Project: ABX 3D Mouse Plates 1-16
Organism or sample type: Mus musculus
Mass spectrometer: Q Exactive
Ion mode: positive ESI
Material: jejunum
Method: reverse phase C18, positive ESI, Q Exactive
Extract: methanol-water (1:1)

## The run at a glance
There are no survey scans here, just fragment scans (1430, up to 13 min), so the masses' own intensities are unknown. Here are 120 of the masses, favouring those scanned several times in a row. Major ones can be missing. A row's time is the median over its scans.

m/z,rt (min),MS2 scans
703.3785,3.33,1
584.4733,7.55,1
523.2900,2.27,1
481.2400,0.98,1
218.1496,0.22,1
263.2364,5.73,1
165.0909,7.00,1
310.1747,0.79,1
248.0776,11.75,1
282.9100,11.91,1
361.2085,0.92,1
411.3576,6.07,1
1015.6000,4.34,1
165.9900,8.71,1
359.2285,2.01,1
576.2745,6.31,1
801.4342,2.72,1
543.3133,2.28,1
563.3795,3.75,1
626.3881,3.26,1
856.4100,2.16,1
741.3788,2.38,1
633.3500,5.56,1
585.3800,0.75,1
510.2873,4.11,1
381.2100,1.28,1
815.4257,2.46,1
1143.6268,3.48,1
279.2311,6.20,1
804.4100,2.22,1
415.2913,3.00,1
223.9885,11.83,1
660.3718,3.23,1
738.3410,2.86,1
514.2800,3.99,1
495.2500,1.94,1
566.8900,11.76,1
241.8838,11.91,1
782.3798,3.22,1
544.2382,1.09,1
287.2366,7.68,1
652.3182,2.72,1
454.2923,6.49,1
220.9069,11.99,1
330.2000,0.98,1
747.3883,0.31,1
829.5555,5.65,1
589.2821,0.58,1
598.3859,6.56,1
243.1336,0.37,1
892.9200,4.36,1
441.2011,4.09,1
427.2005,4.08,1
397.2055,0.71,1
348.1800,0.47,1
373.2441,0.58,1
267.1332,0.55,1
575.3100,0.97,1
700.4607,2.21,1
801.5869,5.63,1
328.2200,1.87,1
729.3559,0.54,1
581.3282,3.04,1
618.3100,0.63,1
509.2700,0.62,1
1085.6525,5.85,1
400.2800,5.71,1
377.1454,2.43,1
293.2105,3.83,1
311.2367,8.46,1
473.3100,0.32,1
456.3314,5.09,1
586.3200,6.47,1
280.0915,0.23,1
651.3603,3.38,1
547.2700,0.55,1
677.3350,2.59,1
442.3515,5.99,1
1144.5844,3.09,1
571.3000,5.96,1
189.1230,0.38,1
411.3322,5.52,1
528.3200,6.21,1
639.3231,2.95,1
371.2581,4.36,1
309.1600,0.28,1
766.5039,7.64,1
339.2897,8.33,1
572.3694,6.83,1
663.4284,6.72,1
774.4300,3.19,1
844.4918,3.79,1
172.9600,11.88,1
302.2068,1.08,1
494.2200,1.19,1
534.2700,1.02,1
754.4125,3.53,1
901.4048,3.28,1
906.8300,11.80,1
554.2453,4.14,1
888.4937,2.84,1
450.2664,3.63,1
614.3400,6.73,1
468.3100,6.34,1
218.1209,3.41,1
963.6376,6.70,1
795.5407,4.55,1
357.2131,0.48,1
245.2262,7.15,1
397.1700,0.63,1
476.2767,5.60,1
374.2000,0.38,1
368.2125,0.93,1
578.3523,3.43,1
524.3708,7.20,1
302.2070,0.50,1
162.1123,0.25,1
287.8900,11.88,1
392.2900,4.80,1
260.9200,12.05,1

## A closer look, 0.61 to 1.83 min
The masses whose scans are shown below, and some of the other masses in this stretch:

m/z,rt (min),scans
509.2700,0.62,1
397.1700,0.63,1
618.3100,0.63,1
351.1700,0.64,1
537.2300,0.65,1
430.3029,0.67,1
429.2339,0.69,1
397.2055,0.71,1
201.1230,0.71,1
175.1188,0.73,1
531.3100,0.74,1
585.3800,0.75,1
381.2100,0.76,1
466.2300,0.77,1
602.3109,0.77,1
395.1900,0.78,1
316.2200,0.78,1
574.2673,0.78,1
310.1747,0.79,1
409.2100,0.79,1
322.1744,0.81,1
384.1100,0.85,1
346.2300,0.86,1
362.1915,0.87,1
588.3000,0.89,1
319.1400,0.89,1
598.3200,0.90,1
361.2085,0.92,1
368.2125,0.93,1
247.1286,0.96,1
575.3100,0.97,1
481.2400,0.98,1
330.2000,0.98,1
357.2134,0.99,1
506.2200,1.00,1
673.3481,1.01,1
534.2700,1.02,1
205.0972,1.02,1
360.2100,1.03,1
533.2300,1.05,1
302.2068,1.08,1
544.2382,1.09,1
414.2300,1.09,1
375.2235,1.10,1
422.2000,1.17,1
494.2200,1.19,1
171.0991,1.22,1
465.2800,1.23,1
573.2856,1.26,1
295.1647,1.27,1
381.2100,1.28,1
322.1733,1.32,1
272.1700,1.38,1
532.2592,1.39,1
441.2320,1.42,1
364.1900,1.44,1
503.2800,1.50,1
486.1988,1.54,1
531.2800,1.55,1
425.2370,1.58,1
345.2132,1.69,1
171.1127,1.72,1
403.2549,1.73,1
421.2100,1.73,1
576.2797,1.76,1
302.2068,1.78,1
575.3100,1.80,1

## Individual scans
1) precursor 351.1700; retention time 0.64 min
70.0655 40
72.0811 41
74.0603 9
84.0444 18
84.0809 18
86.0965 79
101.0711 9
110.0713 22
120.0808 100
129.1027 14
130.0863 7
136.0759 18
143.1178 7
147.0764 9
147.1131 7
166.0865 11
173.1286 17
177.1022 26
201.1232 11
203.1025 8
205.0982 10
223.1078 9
Ion C21H23N2O3+; neutral C21H22N2O3, RDBE 12; structure open.
Peak formulas, by exact mass: m/z 223.1078 C11H15N2O3+ | m/z 201.1232 C9H17N2O3+ | m/z 177.1022 C10H13N2O+ | m/z 166.0865 C9H12NO2+ | m/z 147.1131 C6H15N2O2+ | m/z 147.0764 C5H11N2O3+ | m/z 143.1178 C7H15N2O+ | m/z 136.0759 C8H10NO+ | m/z 130.0863 C6H12NO2+ | m/z 120.0808 C8H10N+ | m/z 101.0711 C4H9N2O+ | m/z 86.0965 C5H12N+ | m/z 84.0809 C5H10N+ | m/z 84.0444 C4H6NO+ | m/z 74.0603 C3H8NO+ | m/z 72.0811 C4H10N+ | m/z 70.0655 C4H8N+

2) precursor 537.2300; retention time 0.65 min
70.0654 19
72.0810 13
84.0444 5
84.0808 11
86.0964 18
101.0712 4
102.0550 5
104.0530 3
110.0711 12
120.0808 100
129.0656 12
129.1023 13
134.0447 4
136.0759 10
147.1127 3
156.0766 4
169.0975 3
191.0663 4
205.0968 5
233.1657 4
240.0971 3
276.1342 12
Composition C23H33N6O9+; not identified further.
Peak formulas, by exact mass: m/z 276.1342 C14H18N3O3+ | m/z 233.1657 C14H21N2O+ | m/z 205.0968 C11H13N2O2+ | m/z 191.0663 C6H11N2O5+ | m/z 156.0766 C6H10N3O2+ | m/z 136.0759 C8H10NO+ | m/z 129.0656 C5H9N2O2+ | m/z 120.0808 C8H10N+ | m/z 110.0711 C5H8N3+ | m/z 102.0550 C4H8NO2+ | m/z 86.0964 C5H12N+ | m/z 84.0808 C5H10N+ | m/z 84.0444 C4H6NO+ | m/z 72.0810 C4H10N+ | m/z 70.0654 C4H8N+

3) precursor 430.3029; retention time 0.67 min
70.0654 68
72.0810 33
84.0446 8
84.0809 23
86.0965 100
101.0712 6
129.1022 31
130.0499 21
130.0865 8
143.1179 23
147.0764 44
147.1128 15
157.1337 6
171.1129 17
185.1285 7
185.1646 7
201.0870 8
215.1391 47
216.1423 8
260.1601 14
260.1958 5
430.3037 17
C20H40N5O5+; most likely C20H39N5O5 as [M+H]+. No structure assigned.
Peak formulas, by exact mass: m/z 430.3037 C20H40N5O5+ (precursor) | m/z 260.1958 C12H26N3O3+ | m/z 260.1601 C11H22N3O4+ | m/z 215.1391 C10H19N2O3+ | m/z 201.0870 C8H13N2O4+ | m/z 185.1646 C10H21N2O+ | m/z 185.1285 C9H17N2O2+ | m/z 171.1129 C8H15N2O2+ | m/z 157.1337 C8H17N2O+ | m/z 147.1128 C6H15N2O2+ | m/z 147.0764 C5H11N2O3+ | m/z 143.1179 C7H15N2O+ | m/z 130.0865 C6H12NO2+ | m/z 130.0499 C5H8NO3+ | m/z 101.0712 C4H9N2O+ | m/z 86.0965 C5H12N+ | m/z 84.0809 C5H10N+ | m/z 84.0446 C4H6NO+ | m/z 72.0810 C4H10N+ | m/z 70.0654 C4H8N+

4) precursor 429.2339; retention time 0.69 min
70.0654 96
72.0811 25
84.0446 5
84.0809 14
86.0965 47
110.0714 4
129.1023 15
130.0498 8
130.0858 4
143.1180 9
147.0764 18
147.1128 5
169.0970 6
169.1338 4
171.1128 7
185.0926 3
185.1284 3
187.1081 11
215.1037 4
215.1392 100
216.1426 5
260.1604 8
C19H33N4O7+; most likely C19H32N4O7 as [M+H]+. No structure assigned.
Possible structures for C19H32N4O7 [M+H]+ (probability): CC(C)C(N)C(=O)NC(CC(=O)O)C(=O)N1CCCC1C(=O)NC(C(=O)O)C(C)C (in silico) 22% | something else 78%
Peak formulas, by exact mass: m/z 260.1604 C11H22N3O4+ | m/z 215.1392 C10H19N2O3+ | m/z 187.1081 C8H15N2O3+ | m/z 171.1128 C8H15N2O2+ | m/z 169.0970 C8H13N2O2+ | m/z 147.1128 C6H15N2O2+ | m/z 147.0764 C5H11N2O3+ | m/z 143.1180 C7H15N2O+ | m/z 130.0858 C6H12NO2+ | m/z 130.0498 C5H8NO3+ | m/z 110.0714 C5H8N3+ | m/z 86.0965 C5H12N+ | m/z 84.0809 C5H10N+ | m/z 84.0446 C4H6NO+ | m/z 72.0811 C4H10N+ | m/z 70.0654 C4H8N+

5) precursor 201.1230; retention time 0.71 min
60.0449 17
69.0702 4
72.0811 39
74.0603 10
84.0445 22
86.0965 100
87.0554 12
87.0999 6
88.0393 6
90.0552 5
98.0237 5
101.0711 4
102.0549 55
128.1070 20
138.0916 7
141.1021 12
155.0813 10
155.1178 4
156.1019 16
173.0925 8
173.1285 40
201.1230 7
Composition C9H17N2O3+; not identified further.
Peak formulas, by exact mass: m/z 201.1230 C9H17N2O3+ (precursor) | m/z 173.1285 C8H17N2O2+ loss of CO | m/z 173.0925 C7H13N2O3+ loss of C2H4 | m/z 156.1019 C8H14NO2+ loss of CH3NO | m/z 155.1178 C8H15N2O+ loss of CH2O2 | m/z 155.0813 C7H11N2O2+ loss of C2H6O | m/z 141.1021 C7H13N2O+ loss of C2H4O2 | m/z 138.0916 C8H12NO+ loss of CH5NO2 | m/z 128.1070 C7H14NO+ loss of C2H3NO2 | m/z 102.0549 C4H8NO2+ loss of C5H9NO | m/z 101.0711 C4H9N2O+ | m/z 98.0237 C4H4NO2+ | m/z 90.0552 C3H8NO2+ | m/z 88.0393 C3H6NO2+ | m/z 87.0554 C3H7N2O+ | m/z 86.0965 C5H12N+ | m/z 84.0445 C4H6NO+ | m/z 74.0603 C3H8NO+ | m/z 72.0811 C4H10N+ | m/z 69.0702 C5H9+ | m/z 60.0449 C2H6NO+

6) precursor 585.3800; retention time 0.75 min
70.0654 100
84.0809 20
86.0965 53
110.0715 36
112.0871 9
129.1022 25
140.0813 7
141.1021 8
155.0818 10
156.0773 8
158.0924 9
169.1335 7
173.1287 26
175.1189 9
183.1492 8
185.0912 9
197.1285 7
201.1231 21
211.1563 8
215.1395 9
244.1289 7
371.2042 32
Best ion formula, uncertain: C27H50N7O7+. The selected precursor is its M+1 isotope peak.

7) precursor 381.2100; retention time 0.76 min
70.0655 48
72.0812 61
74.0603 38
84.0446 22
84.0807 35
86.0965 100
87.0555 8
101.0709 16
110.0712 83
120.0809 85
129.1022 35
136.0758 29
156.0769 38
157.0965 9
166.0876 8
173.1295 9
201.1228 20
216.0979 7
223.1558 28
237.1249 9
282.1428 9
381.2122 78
C16H30N4NaO5+; most likely C16H30N4O5 as [M+Na]+. No structure assigned. This ion alone may not settle the call.
Peak formulas, by exact mass: m/z 381.2122 C16H30N4NaO5+ (precursor) | m/z 282.1428 C11H21N3NaO4+ loss of C5H9NO | m/z 223.1558 C11H19N4O+ | m/z 216.0979 C8H14N3O4+ | m/z 201.1228 C9H17N2O3+ | m/z 157.0965 C7H13N2O2+ | m/z 156.0769 C6H10N3O2+ | m/z 136.0758 C8H10NO+ | m/z 120.0809 C8H10N+ | m/z 110.0712 C5H8N3+ | m/z 101.0709 C4H9N2O+ | m/z 87.0555 C3H7N2O+ | m/z 86.0965 C5H12N+ | m/z 84.0807 C5H10N+ | m/z 84.0446 C4H6NO+ | m/z 74.0603 C3H8NO+ | m/z 72.0812 C4H10N+ | m/z 70.0655 C4H8N+

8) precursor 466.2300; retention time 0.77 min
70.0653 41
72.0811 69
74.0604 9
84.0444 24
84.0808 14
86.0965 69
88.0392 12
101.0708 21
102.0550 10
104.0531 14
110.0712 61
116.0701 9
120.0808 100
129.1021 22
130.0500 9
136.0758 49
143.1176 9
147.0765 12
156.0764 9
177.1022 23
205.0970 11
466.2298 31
Best ion formula, uncertain: C21H32N5O7+. This ion alone may not settle the call.
Peak formulas, by exact mass: m/z 466.2298 C21H32N5O7+ (precursor) | m/z 205.0970 C11H13N2O2+ | m/z 177.1022 C10H13N2O+ | m/z 156.0764 C6H10N3O2+ | m/z 147.0765 C5H11N2O3+ | m/z 143.1176 C7H15N2O+ | m/z 136.0758 C8H10NO+ | m/z 130.0500 C5H8NO3+ | m/z 120.0808 C8H10N+ | m/z 116.0701 C5H10NO2+ | m/z 110.0712 C5H8N3+ | m/z 102.0550 C4H8NO2+ | m/z 101.0708 C4H9N2O+ | m/z 88.0392 C3H6NO2+ | m/z 86.0965 C5H12N+ | m/z 84.0808 C5H10N+ | m/z 84.0444 C4H6NO+ | m/z 74.0604 C3H8NO+ | m/z 72.0811 C4H10N+ | m/z 70.0653 C4H8N+

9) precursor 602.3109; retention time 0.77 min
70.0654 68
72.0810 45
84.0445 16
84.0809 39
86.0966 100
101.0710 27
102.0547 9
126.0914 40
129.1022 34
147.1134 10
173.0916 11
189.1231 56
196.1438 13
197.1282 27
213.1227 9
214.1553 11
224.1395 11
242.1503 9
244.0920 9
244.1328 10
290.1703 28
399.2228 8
Best ion formula, uncertain: C28H48N3O9S+. The call may need more than this one scan.
Peak formulas, by exact mass: m/z 290.1703 C12H24N3O5+ | m/z 244.1328 C15H18NO2+ | m/z 244.0920 C9H14N3O5+ | m/z 242.1503 C11H20N3O3+ | m/z 224.1395 C11H18N3O2+ | m/z 214.1553 C10H20N3O2+ | m/z 213.1227 C10H17N2O3+ | m/z 197.1282 C10H17N2O2+ | m/z 196.1438 C10H18N3O+ | m/z 189.1231 C8H17N2O3+ | m/z 173.0916 C7H13N2O3+ | m/z 147.1134 C6H15N2O2+ | m/z 126.0914 C7H12NO+ | m/z 102.0547 C4H8NO2+ | m/z 101.0710 C4H9N2O+ | m/z 86.0966 C5H12N+ | m/z 84.0809 C5H10N+ | m/z 84.0445 C4H6NO+ | m/z 72.0810 C4H10N+ | m/z 70.0654 C4H8N+

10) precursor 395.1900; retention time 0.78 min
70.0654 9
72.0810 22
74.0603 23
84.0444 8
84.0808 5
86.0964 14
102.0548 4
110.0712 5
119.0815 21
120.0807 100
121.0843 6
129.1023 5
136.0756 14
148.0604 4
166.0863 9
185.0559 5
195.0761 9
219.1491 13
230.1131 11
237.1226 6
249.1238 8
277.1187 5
Best ion formula, uncertain: C18H27N4O6+. This scan alone may not settle the call.
Possible structures for C18H26N4O6 [M+H]+ (probability): Val-Asn-Tyr, CC(C)C(N)C(=O)NC(CC(N)=O)C(=O)NC(Cc1ccc(O)cc1)C(=O)O 12% | something else 88%
Peak formulas, by exact mass: m/z 277.1187 C14H17N2O4+ | m/z 249.1238 C13H17N2O3+ | m/z 237.1226 C12H17N2O3+ | m/z 230.1131 C9H16N3O4+ | m/z 219.1491 C13H19N2O+ | m/z 195.0761 C9H11N2O3+ | m/z 185.0559 C7H9N2O4+ | m/z 166.0863 C9H12NO2+ | m/z 148.0604 C5H10NO4+ | m/z 136.0756 C8H10NO+ | m/z 120.0807 C8H10N+ | m/z 119.0815 C4H11N2O2+ | m/z 110.0712 C5H8N3+ | m/z 86.0964 C5H12N+ | m/z 84.0808 C5H10N+ | m/z 84.0444 C4H6NO+ | m/z 74.0603 C3H8NO+ | m/z 72.0810 C4H10N+ | m/z 70.0654 C4H8N+

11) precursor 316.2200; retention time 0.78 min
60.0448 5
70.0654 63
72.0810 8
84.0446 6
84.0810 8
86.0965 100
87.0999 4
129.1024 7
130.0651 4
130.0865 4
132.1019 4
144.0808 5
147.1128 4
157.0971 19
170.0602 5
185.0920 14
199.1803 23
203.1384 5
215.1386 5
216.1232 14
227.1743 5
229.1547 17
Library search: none. Formula: undetermined. Low-mass fragments fit 86.0965 C5H12N+, 84.0810 C5H10N+, 84.0446 C4H6NO+, 72.0810 C4H10N+, 70.0654 C4H8N+, 60.0448 C2H6NO+.

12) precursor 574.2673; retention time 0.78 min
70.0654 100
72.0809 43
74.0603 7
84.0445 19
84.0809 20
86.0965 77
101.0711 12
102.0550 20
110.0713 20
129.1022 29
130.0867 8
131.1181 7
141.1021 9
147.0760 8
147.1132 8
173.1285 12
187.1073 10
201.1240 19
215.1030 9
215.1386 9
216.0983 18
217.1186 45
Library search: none. Formula: undetermined. Low-mass fragments fit 173.1285 C8H17N2O2+, 147.1132 C6H15N2O2+, 147.0760 C5H11N2O3+, 141.1021 C7H13N2O+, 131.1181 C6H15N2O+, 130.0867 C6H12NO2+, 110.0713 C5H8N3+, 102.0550 C4H8NO2+, 101.0711 C4H9N2O+, 86.0965 C5H12N+, 84.0809 C5H10N+, 84.0445 C4H6NO+, 74.0603 C3H8NO+, 72.0809 C4H10N+, 70.0654 C4H8N+.

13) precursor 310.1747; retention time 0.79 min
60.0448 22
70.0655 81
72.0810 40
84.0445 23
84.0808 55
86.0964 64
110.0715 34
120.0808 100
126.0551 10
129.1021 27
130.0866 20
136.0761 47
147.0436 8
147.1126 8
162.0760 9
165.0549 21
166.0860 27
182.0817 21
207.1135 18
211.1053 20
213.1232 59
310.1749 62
C13H25N3NaO4+; most likely C13H25N3O4 as [M+Na]+. No structure assigned.
Peak formulas, by exact mass: m/z 310.1749 C13H25N3NaO4+ (precursor) | m/z 213.1232 C10H17N2O3+ loss of C3H8NNaO | m/z 211.1053 C8H16N2NaO3+ loss of C5H9NO | m/z 207.1135 C11H15N2O2+ | m/z 182.0817 C9H12NO3+ | m/z 166.0860 C9H12NO2+ | m/z 165.0549 C9H9O3+ | m/z 162.0760 C6H12NO4+ | m/z 147.1126 C6H15N2O2+ | m/z 147.0436 C9H7O2+ | m/z 136.0761 C8H10NO+ | m/z 130.0866 C6H12NO2+ | m/z 126.0551 C6H8NO2+ | m/z 120.0808 C8H10N+ | m/z 110.0715 C5H8N3+ | m/z 86.0964 C5H12N+ | m/z 84.0808 C5H10N+ | m/z 84.0445 C4H6NO+ | m/z 72.0810 C4H10N+ | m/z 70.0655 C4H8N+ | m/z 60.0448 C2H6NO+

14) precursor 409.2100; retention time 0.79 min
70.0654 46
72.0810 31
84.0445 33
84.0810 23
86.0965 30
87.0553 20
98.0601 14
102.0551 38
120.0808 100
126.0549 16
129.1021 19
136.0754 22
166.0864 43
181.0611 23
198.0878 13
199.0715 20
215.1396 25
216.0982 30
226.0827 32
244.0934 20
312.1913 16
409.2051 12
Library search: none. Formula: undetermined. Low-mass fragments fit 136.0754 C8H10NO+, 126.0549 C6H8NO2+, 120.0808 C8H10N+, 102.0551 C4H8NO2+, 98.0601 C5H8NO+, 87.0553 C3H7N2O+, 86.0965 C5H12N+, 84.0810 C5H10N+, 84.0445 C4H6NO+, 72.0810 C4H10N+, 70.0654 C4H8N+.

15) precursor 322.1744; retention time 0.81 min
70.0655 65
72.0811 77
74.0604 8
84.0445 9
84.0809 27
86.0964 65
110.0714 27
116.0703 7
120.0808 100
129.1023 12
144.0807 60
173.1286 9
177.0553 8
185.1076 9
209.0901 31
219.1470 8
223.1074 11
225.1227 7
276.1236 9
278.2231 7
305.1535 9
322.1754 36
Best ion formula, uncertain: C14H25N3NaO4+.
Peak formulas, by exact mass: m/z 322.1754 C14H25N3NaO4+ (precursor) | m/z 225.1227 C11H17N2O3+ loss of C3H8NNaO | m/z 223.1074 C11H15N2O3+ | m/z 219.1470 C11H20N2NaO+ | m/z 209.0901 C8H14N2NaO3+ | m/z 185.1076 C12H13N2+ | m/z 177.0553 C10H9O3+ | m/z 173.1286 C8H17N2O2+ | m/z 144.0807 C10H10N+ | m/z 120.0808 C8H10N+ | m/z 116.0703 C5H10NO2+ | m/z 110.0714 C5H8N3+ | m/z 86.0964 C5H12N+ | m/z 84.0809 C5H10N+ | m/z 84.0445 C4H6NO+ | m/z 74.0604 C3H8NO+ | m/z 72.0811 C4H10N+ | m/z 70.0655 C4H8N+

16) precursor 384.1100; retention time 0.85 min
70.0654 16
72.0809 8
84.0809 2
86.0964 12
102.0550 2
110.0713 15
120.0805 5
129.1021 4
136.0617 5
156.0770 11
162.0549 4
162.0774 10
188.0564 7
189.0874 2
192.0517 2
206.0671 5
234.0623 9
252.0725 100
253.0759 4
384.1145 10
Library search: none. Formula: undetermined. Low-mass fragments fit 162.0774 C7H8N5+, 110.0713 C5H8N3+, 86.0964 C5H12N+, 72.0809 C4H10N+, 70.0654 C4H8N+.

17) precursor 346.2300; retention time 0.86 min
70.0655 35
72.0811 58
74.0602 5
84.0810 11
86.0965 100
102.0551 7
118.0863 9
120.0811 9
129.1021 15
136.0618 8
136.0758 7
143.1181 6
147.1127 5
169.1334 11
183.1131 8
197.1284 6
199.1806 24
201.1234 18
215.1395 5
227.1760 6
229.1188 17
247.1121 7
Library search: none. Formula: undetermined. Low-mass fragments fit 147.1127 C6H15N2O2+, 143.1181 C7H15N2O+, 136.0758 C8H10NO+, 136.0618 C5H6N5+, 120.0811 C8H10N+, 118.0863 C5H12NO2+, 102.0551 C4H8NO2+, 86.0965 C5H12N+, 84.0810 C5H10N+, 74.0602 C3H8NO+, 72.0811 C4H10N+, 70.0655 C4H8N+.

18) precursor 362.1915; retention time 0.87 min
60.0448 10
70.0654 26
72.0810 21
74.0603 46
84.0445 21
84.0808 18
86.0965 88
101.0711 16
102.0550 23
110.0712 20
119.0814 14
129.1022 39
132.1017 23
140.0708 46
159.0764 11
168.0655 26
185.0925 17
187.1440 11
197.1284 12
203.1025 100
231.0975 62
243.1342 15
C15H28N3O7+; most likely C15H27N3O7 as [M+H]+. No structure assigned.
Possible structures for C15H27N3O7 [M+H]+ (probability): Thr-Glu-Leu, CC(C)CC(NC(=O)C(CCC(=O)O)NC(=O)C(N)C(C)O)C(=O)O 25% | Thr-Glu-Ile, CCC(C)C(NC(=O)C(CCC(=O)O)NC(=O)C(N)C(C)O)C(=O)O 9% | something else 66%
Peak formulas, by exact mass: m/z 243.1342 C11H19N2O4+ | m/z 231.0975 C9H15N2O5+ | m/z 203.1025 C8H15N2O4+ | m/z 197.1284 C10H17N2O2+ | m/z 187.1440 C9H19N2O2+ | m/z 185.0925 C8H13N2O3+ | m/z 168.0655 C8H10NO3+ | m/z 159.0764 C6H11N2O3+ | m/z 140.0708 C7H10NO2+ | m/z 132.1017 C6H14NO2+ | m/z 119.0814 C4H11N2O2+ | m/z 110.0712 C5H8N3+ | m/z 102.0550 C4H8NO2+ | m/z 101.0711 C4H9N2O+ | m/z 86.0965 C5H12N+ | m/z 84.0808 C5H10N+ | m/z 84.0445 C4H6NO+ | m/z 74.0603 C3H8NO+ | m/z 72.0810 C4H10N+ | m/z 70.0654 C4H8N+ | m/z 60.0448 C2H6NO+

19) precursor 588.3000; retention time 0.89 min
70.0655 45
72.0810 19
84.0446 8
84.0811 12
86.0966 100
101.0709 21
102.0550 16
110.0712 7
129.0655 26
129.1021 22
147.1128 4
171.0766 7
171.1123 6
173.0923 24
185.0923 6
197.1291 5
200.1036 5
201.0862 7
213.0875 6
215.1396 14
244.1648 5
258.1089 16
Best ion formula, uncertain: C29H42N5O8+. The call may need more than this one scan.
Possible structures for C29H41N5O8 [M+H]+ (probability): CC(C)C(NC(=O)C1CCCN1)C(=O)NC(CCC(=O)O)C(=O)N1CCCC1C(=O)NC(Cc1ccccc1)C(=O)O 21% | CC(C)C(N)C(=O)N1CCCC1C(=O)NC(CCC(=O)O)C(=O)N1CCCC1C(=O)NC(Cc1ccccc1)C(=O)O (in silico) 3% | something else 76%
Peak formulas, by exact mass: m/z 258.1089 C10H16N3O5+ | m/z 244.1648 C11H22N3O3+ | m/z 215.1396 C10H19N2O3+ | m/z 213.0875 C9H13N2O4+ | m/z 201.0862 C8H13N2O4+ | m/z 200.1036 C8H14N3O3+ | m/z 197.1291 C10H17N2O2+ | m/z 185.0923 C8H13N2O3+ | m/z 173.0923 C7H13N2O3+ | m/z 171.1123 C8H15N2O2+ | m/z 171.0766 C7H11N2O3+ | m/z 147.1128 C6H15N2O2+ | m/z 129.0655 C5H9N2O2+ | m/z 110.0712 C5H8N3+ | m/z 102.0550 C4H8NO2+ | m/z 101.0709 C4H9N2O+ | m/z 86.0966 C5H12N+ | m/z 84.0811 C5H10N+ | m/z 84.0446 C4H6NO+ | m/z 72.0810 C4H10N+ | m/z 70.0655 C4H8N+

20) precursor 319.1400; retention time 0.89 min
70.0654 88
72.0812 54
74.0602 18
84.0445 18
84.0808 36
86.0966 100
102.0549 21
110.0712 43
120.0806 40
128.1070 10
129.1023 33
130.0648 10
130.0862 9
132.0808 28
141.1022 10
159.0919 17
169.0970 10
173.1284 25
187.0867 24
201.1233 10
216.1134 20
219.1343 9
Tentatively NCC(=O)NC(Cc1c[nH]c2ccccc12)C(=O)NCC(=O)O or a related isomer (C15H18N4O4, [M+H]+).
Peak formulas, by exact mass: m/z 216.1134 C12H14N3O+ | m/z 187.0867 C11H11N2O+ | m/z 169.0970 C8H13N2O2+ | m/z 159.0919 C10H11N2+ | m/z 141.1022 C7H13N2O+ | m/z 132.0808 C9H10N+ | m/z 130.0862 C6H12NO2+ | m/z 130.0648 C9H8N+ | m/z 128.1070 C7H14NO+ | m/z 120.0806 C8H10N+ | m/z 110.0712 C5H8N3+ | m/z 102.0549 C4H8NO2+ | m/z 86.0966 C5H12N+ | m/z 84.0808 C5H10N+ | m/z 84.0445 C4H6NO+ | m/z 74.0602 C3H8NO+ | m/z 72.0812 C4H10N+ | m/z 70.0654 C4H8N+

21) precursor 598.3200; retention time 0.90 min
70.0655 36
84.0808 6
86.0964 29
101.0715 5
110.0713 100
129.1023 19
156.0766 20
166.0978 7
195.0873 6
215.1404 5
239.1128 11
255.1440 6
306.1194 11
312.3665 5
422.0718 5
C26H44N7O9+; most likely C26H43N7O9 as [M+H]+. No structure assigned.
Peak formulas, by exact mass: m/z 255.1440 C10H23O7+ | m/z 166.0978 C8H12N3O+ | m/z 156.0766 C6H10N3O2+ | m/z 110.0713 C5H8N3+ | m/z 101.0715 C4H9N2O+ | m/z 86.0964 C5H12N+ | m/z 84.0808 C5H10N+ | m/z 70.0655 C4H8N+

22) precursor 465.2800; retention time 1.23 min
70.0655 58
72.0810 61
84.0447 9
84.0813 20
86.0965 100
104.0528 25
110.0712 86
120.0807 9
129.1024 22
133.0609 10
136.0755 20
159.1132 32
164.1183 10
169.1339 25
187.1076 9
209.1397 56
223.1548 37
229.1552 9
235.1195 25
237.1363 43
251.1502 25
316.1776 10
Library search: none. Formula: undetermined. Low-mass fragments fit 169.1339 C9H17N2O+, 164.1183 C9H14N3+, 159.1132 C7H15N2O2+, 136.0755 C8H10NO+, 120.0807 C8H10N+, 110.0712 C5H8N3+, 86.0965 C5H12N+, 84.0813 C5H10N+, 84.0447 C4H6NO+, 72.0810 C4H10N+, 70.0655 C4H8N+.

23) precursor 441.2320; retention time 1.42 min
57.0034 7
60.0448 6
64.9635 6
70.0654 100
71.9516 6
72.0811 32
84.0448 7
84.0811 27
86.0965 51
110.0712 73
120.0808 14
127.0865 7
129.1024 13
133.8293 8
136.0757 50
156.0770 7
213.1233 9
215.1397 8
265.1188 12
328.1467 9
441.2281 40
Best ion formula, uncertain: C18H34N4NaO7+.
Peak formulas, by exact mass: m/z 441.2281 C18H34N4NaO7+ (precursor) | m/z 328.1467 C12H23N3NaO6+ | m/z 213.1233 C10H17N2O3+ | m/z 156.0770 C6H10N3O2+ | m/z 136.0757 C8H10NO+ | m/z 127.0865 C6H11N2O+ | m/z 120.0808 C8H10N+ | m/z 110.0712 C5H8N3+ | m/z 86.0965 C5H12N+ | m/z 84.0811 C5H10N+ | m/z 84.0448 C4H6NO+ | m/z 72.0811 C4H10N+ | m/z 70.0654 C4H8N+ | m/z 60.0448 C2H6NO+

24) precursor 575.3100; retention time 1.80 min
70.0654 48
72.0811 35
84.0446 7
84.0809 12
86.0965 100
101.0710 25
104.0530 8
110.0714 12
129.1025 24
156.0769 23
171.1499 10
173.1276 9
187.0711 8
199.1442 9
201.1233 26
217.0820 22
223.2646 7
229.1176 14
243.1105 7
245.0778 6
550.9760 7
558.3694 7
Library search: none. Formula: undetermined. Low-mass fragments fit 171.1499 C9H19N2O+, 156.0769 C6H10N3O2+, 110.0714 C5H8N3+, 101.0710 C4H9N2O+, 86.0965 C5H12N+, 84.0809 C5H10N+, 84.0446 C4H6NO+, 72.0811 C4H10N+, 70.0654 C4H8N+.

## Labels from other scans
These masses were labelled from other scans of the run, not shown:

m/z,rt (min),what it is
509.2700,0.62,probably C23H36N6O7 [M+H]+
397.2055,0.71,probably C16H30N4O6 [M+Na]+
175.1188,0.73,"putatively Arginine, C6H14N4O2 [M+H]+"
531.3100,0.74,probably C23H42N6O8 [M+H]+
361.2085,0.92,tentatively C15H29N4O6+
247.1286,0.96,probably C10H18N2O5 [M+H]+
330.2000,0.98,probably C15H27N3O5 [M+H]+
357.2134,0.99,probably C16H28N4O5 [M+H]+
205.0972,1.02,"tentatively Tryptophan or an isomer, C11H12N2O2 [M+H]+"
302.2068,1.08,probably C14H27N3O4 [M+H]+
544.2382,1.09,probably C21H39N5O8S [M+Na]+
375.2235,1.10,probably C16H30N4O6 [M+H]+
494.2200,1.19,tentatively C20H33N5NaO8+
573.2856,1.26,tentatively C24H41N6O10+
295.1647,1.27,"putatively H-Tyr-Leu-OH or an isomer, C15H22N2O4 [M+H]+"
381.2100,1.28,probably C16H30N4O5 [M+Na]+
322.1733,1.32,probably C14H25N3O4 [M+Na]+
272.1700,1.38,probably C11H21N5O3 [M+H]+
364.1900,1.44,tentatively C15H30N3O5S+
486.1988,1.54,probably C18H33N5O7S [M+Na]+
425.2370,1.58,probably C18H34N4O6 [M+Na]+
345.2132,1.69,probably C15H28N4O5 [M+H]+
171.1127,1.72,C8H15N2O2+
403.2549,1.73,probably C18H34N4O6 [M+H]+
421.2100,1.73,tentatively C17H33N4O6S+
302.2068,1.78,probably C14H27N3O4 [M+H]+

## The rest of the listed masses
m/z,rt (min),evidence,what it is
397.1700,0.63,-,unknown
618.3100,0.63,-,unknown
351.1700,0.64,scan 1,C21H23N2O3+
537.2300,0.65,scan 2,C23H33N6O9+
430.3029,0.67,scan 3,probably C20H39N5O5 [M+H]+
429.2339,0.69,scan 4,probably C19H32N4O7 [M+H]+
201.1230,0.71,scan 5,C9H17N2O3+
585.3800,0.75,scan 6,perhaps an isotope peak of C27H50N7O7+
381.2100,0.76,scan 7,probably C16H30N4O5 [M+Na]+
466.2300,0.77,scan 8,tentatively C21H32N5O7+
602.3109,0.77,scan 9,tentatively C28H48N3O9S+
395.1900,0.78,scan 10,tentatively C18H27N4O6+
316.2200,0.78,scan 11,unknown
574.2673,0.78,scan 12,unknown
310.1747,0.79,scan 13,probably C13H25N3O4 [M+Na]+
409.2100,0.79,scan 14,unknown
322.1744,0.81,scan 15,tentatively C14H25N3NaO4+
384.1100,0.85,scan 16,unknown
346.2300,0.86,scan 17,unknown
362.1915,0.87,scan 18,probably C15H27N3O7 [M+H]+
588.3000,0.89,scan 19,tentatively C29H42N5O8+
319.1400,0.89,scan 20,"tentatively NCC(=O)NC(Cc1c[nH]c2ccccc12)C(=O)NCC(=O)O or an isomer, C15H18N4O4 [M+H]+"
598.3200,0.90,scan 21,probably C26H43N7O9 [M+H]+
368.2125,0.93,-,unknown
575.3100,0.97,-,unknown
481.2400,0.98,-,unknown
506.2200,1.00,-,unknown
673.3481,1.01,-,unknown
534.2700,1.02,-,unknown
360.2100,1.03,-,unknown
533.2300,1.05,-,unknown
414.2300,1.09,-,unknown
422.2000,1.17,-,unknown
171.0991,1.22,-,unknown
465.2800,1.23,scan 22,unknown
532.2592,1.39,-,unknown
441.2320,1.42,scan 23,tentatively C18H34N4NaO7+
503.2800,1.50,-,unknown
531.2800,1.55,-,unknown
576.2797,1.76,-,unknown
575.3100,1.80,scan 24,unknown